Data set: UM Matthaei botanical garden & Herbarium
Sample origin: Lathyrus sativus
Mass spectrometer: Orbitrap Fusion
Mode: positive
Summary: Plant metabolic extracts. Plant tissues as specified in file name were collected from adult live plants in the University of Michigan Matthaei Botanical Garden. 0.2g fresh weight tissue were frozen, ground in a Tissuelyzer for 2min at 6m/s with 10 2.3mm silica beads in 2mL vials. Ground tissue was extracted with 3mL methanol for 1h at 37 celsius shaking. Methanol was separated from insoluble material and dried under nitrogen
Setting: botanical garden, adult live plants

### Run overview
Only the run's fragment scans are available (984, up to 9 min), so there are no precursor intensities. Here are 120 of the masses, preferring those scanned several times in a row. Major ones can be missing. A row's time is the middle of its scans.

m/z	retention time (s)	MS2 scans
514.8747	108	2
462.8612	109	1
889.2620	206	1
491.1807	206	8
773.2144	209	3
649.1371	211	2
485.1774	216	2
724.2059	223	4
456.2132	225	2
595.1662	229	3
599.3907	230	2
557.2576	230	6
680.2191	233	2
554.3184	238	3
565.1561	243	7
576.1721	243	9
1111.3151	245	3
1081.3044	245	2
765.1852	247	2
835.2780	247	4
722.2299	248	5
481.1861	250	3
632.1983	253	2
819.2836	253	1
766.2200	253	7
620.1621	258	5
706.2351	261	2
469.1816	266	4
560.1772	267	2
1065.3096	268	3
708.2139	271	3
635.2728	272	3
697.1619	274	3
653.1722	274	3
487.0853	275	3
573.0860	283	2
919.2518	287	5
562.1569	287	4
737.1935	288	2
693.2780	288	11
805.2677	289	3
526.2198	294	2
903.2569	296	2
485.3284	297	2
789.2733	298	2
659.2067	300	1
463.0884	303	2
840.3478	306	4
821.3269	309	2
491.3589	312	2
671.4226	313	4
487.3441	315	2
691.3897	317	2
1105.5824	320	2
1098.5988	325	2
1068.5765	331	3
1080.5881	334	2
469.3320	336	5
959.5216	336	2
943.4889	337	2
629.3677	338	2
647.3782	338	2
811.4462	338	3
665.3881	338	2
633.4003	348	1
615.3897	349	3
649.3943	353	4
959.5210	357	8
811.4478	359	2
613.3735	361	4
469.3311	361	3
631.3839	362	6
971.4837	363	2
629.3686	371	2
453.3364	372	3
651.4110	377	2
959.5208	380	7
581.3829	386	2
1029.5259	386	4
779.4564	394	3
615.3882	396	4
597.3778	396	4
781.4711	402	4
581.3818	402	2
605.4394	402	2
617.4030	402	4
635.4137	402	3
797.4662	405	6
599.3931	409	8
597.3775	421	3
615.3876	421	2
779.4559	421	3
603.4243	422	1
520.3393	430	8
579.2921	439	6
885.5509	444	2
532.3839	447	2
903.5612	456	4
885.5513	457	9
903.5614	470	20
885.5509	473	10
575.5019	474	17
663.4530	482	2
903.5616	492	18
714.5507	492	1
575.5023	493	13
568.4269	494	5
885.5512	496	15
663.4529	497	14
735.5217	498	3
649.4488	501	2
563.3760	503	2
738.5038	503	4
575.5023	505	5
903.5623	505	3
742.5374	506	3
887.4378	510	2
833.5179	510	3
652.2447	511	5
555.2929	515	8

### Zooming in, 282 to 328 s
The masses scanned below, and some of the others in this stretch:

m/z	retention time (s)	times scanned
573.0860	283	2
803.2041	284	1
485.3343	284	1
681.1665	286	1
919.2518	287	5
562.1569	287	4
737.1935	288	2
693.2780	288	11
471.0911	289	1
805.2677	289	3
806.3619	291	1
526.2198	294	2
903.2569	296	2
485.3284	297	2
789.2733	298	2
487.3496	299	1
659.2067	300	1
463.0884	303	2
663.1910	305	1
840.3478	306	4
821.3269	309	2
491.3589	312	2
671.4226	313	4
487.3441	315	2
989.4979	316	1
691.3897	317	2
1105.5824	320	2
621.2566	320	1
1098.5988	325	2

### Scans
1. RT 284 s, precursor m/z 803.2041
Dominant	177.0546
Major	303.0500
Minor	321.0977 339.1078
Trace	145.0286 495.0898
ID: Ion C37H39O20+, likely [M+H]+ of C37H38O20; structure open.
Ranked candidates for C37H38O20 [M+H]+: COc1cc(C=CC(=O)OCC2OC(OC3C(Oc4c(-c5ccc(O)c(O)c5)oc5cc(O)cc(O)c5c4=O)OC(CO)C(O)C3O)C(O)C(O)C2O)ccc1O 18%; COc1cc(C=CC(=O)OCC2OC(Oc3c(-c4ccc(O)c(O)c4)oc4cc(O)cc(O)c4c3=O)C(OC3OC(CO)C(O)C(O)C3O)C(O)C2O)ccc1O 14%; COc1cc(C=CC(=O)OC2C(Oc3c(-c4ccc(O)c(O)c4)oc4cc(OC5OC(CO)C(O)C(O)C5O)cc(O)c4c3=O)OC(CO)C(O)C2O)ccc1O 4%; not listed 64%

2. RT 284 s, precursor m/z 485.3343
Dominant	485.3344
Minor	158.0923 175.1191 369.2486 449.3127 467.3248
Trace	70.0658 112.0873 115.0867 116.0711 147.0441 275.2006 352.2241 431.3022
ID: Ion C24H45N4O6+, likely [M+H]+ of C24H44N4O6; structure open.

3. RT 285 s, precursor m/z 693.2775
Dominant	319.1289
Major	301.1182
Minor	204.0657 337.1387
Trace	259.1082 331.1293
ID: Ion C35H41N4O11+, likely [M+H]+ of C35H40N4O11; structure open.
Ranked candidates for C35H40N4O11 [M+H]+: COC(=O)C1C(=O)c2c([nH]c(Cc3[nH]c(C=O)c(C)c3CCO)c2C)C1c1[nH]c(C=C2NC(=O)C(C(O)CO)=C2CO)c(C)c1CCC(=O)O (in silico) 11%; not listed 89%

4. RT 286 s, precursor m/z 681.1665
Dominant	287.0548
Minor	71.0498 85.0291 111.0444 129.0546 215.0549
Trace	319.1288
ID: Ion formula C30H33O18+; adduct and structure open. Likely class: Flavonoids.

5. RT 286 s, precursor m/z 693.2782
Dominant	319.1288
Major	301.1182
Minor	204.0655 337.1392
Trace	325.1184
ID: Ion formula probably C35H41N4O11+. Likely class: Tetrapyrroles and derivatives.

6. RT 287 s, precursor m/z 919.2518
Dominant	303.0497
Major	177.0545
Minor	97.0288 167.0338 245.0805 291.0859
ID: Ion formula C42H47O23+; adduct and structure open.

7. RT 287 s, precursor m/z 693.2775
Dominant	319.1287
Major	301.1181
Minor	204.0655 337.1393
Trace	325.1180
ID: Ion C35H41N4O11+, likely [M+H]+ of C35H40N4O11; structure open.
Ranked candidates for C35H40N4O11 [M+H]+: COC(=O)C1C(=O)c2c([nH]c(Cc3[nH]c(C=O)c(C)c3CCO)c2C)C1c1[nH]c(C=C2NC(=O)C(C(O)CO)=C2CO)c(C)c1CCC(=O)O (in silico) 11%; not listed 89%

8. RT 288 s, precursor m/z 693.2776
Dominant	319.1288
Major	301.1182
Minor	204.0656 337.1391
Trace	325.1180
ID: Ion formula probably C35H41N4O11+.

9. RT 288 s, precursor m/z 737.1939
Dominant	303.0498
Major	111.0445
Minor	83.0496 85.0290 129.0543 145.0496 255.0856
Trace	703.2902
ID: Tentatively CC(=O)OC1C(C)OC(OCC2OC(Oc3c(-c4ccc(O)c(O)c4)oc4cc(O)cc(O)c4c3=O)C(O)C(O)C2O)C(OC(C)=O)C1OC(C)=O or a related isomer (C33H36O19, [M+H]+).

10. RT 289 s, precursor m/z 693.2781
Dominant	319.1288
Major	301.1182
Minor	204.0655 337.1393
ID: Ion formula probably C35H41N4O11+.

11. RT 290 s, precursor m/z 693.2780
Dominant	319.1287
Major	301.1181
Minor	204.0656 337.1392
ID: Ion formula probably C35H41N4O11+. Likely class: Tetrapyrroles and derivatives.

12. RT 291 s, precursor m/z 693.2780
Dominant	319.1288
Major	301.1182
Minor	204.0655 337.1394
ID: Ion formula probably C35H41N4O11+.

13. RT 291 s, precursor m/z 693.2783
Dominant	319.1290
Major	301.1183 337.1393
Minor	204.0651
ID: Ion formula probably C35H41N4O11+. Likely class: Tetrapyrroles and derivatives.

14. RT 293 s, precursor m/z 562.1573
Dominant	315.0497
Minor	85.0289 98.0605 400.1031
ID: By mass alone: 85.0289 C4H5O2+. Candidate ion formulas, none certain: C26H28NO13+ 0.37.

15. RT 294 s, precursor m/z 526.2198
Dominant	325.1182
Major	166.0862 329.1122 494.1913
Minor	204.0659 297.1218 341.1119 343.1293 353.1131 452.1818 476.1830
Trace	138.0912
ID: Ion C27H32N3O8+, likely [M+H]+ of C27H31N3O8; structure open.

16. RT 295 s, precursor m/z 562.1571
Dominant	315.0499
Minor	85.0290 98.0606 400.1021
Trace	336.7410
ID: By mass alone: 98.0606 C5H8NO+, 85.0290 C4H5O2+. Candidate ion formulas, none certain: C26H28NO13+ 0.32.

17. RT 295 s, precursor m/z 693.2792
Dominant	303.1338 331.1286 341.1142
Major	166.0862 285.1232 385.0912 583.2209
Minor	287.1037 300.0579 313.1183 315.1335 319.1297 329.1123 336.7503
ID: Ion formula probably C35H41N4O11+. This scan alone may not settle the call.

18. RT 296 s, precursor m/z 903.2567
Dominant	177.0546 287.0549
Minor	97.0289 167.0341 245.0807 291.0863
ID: Ion C42H47O22+, likely [M+H]+ of C42H46O22; structure open.
Ranked candidates for C42H46O22 [M+H]+: COc1cc(C=CC(=O)OCC2(O)COC(OC3C(Oc4c(-c5ccc(O)cc5)oc5cc(O)cc(O)c5c4=O)OC(COC4OC(C)C(O)C(O)C4O)C(O)C3O)C2O)ccc1O (in silico) 21%; not listed 79%

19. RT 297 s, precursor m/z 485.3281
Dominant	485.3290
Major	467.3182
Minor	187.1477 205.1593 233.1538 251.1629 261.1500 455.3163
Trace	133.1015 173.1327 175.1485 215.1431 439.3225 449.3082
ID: Neutral losses: H2O to 467.3182, 2 H2O to 449.3082, CH2O2 to 439.3225. Ion formula probably C30H45O5+.

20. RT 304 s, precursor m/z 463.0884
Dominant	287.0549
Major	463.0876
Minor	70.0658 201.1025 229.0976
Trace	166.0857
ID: By mass alone: 70.0658 C4H8N+. Candidate ion formulas, none certain: C22H15N4O8+ 0.11.

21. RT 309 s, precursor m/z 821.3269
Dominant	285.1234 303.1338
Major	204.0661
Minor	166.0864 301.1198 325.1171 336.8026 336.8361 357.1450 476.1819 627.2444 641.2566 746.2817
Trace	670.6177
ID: Ion C41H49N4O14+, likely [M+H]+ of C41H48N4O14; structure open.
Ranked candidates: COC(=O)C1C(=O)c2c([nH]c(Cc3[nH]c(C=O)c(C)c3CCOC3OC(CO)C(O)C(O)C3O)c2C)C1c1[nH]c(C=C2NC(=O)C(C3CO3)=C2C)c(C)c1CCC(=O)O as [M+H]+ (in silico) 10%; Ep-PxB-2, COC(=O)C1C(=O)c2c([nH]c(Cc3[nH]c(C=O)c(C)c3CCOC3OC(CO)C(O)C(O)C3O)c2C)C1c1[nH]c(C=C2NC(=O)C(C(O)CO)=C2C)c(C)c1CCC(=O)O as [M+H-H2O]+ 4%; COC(=O)C1C(=O)c2c([nH]c(Cc3[nH]c(C=O)c(C)c3CCOC3OC(CO)C=C(O)C3O)c2C)C1c1[nH]c(C=C2NC(=O)C(C(O)CO)=C2C)c(C)c1CCC(=O)O as [M+H]+ (in silico) 3%; not listed 83%

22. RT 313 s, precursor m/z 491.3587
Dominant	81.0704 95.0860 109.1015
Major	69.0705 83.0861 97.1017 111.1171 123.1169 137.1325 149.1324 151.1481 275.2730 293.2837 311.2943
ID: By mass alone: 151.1481 C11H19+, 123.1169 C9H15+, 109.1015 C8H13+, 95.0860 C7H11+, 81.0704 C6H9+. Candidate ion formulas, none certain: C26H51O8+ 0.63; C27H47N4O4+ 0.08. Top candidate: [M+H]+ of C26H50O8.

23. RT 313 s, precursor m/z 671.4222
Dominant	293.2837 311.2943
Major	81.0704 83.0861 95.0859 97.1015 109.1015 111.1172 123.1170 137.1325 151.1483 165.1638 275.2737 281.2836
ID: Ion C32H63O14+, likely [M+H]+ of C32H62O14; structure open.

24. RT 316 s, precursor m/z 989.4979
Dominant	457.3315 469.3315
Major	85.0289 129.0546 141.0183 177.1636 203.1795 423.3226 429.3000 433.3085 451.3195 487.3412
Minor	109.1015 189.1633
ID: Ion C48H77O21+, likely [M+H]+ of C48H76O21; structure open.

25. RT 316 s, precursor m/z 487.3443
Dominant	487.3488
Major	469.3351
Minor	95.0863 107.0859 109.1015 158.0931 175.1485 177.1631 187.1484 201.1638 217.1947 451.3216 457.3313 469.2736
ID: Neutral losses: H2O to 469.3351. By mass alone: 109.1015 C8H13+, 107.0859 C8H11+, 95.0863 C7H11+.

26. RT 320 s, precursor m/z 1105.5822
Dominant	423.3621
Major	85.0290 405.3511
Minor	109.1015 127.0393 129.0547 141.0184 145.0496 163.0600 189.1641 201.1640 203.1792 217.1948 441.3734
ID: Ion C54H89O23+, likely [M+H]+ of C54H88O23; structure open.
Ranked candidates for C54H88O23 [M+H]+: Primulic acid, CC1OC(OC2C(OC3CCC4(C)C(CCC5(C)C4CC=C4C6CC(C)(C)CCC6(CO)C(O)CC45C)C3(C)C)OC(C(=O)O)C(OC3OC(COC4OC(CO)C(O)C(O)C4O)C(O)C(O)C3O)C2O)C(O)C(O)C1O 26%; CC1OC(OC2C(OC3OC(CO)C(O)C(O)C3OC3OC(CO)C(O)C(O)C3O)OC(C(=O)OC3CCC4(C)C(CCC5(C)C4CC=C4C6CC(C)(C)CCC6(CO)C(O)CC45C)C3(C)C)C(O)C2O)C(O)C(O)C1O 6%; not listed 68%

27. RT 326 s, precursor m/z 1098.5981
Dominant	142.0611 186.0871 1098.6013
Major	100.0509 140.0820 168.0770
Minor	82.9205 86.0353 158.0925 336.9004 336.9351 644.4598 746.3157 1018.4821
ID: Ion formula probably C52H92NO23+. This scan alone may not settle the call.

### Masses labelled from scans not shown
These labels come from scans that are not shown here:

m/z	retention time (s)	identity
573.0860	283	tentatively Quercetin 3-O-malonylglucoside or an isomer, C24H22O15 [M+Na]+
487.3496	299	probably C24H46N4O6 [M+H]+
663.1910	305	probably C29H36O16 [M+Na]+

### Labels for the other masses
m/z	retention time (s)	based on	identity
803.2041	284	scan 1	probably C37H38O20 [M+H]+
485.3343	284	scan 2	probably C24H44N4O6 [M+H]+
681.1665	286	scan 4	C30H33O18+
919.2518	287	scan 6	C42H47O23+
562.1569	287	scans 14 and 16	not assigned
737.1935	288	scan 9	tentatively CC(=O)OC1C(C)OC(OCC2OC(Oc3c(-c4ccc(O)c(O)c4)oc4cc(O)cc(O)c4c3=O)C(O)C(O)C2O)C(OC(C)=O)C1OC(C)=O or an isomer, C33H36O19 [M+H]+
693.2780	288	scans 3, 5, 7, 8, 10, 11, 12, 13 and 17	probably C35H40N4O11 [M+H]+
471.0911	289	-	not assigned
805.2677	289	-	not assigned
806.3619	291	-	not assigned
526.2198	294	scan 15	probably C27H31N3O8 [M+H]+
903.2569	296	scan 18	probably C42H46O22 [M+H]+
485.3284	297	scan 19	tentatively C30H45O5+
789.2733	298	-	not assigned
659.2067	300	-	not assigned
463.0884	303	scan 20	not assigned
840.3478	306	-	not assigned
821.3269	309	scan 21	probably C41H48N4O14 [M+H]+
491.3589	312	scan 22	not assigned
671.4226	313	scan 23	probably C32H62O14 [M+H]+
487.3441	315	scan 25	not assigned
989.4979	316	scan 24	probably C48H76O21 [M+H]+
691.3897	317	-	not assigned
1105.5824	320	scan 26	probably C54H88O23 [M+H]+
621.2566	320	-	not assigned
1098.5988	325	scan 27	tentatively C52H92NO23+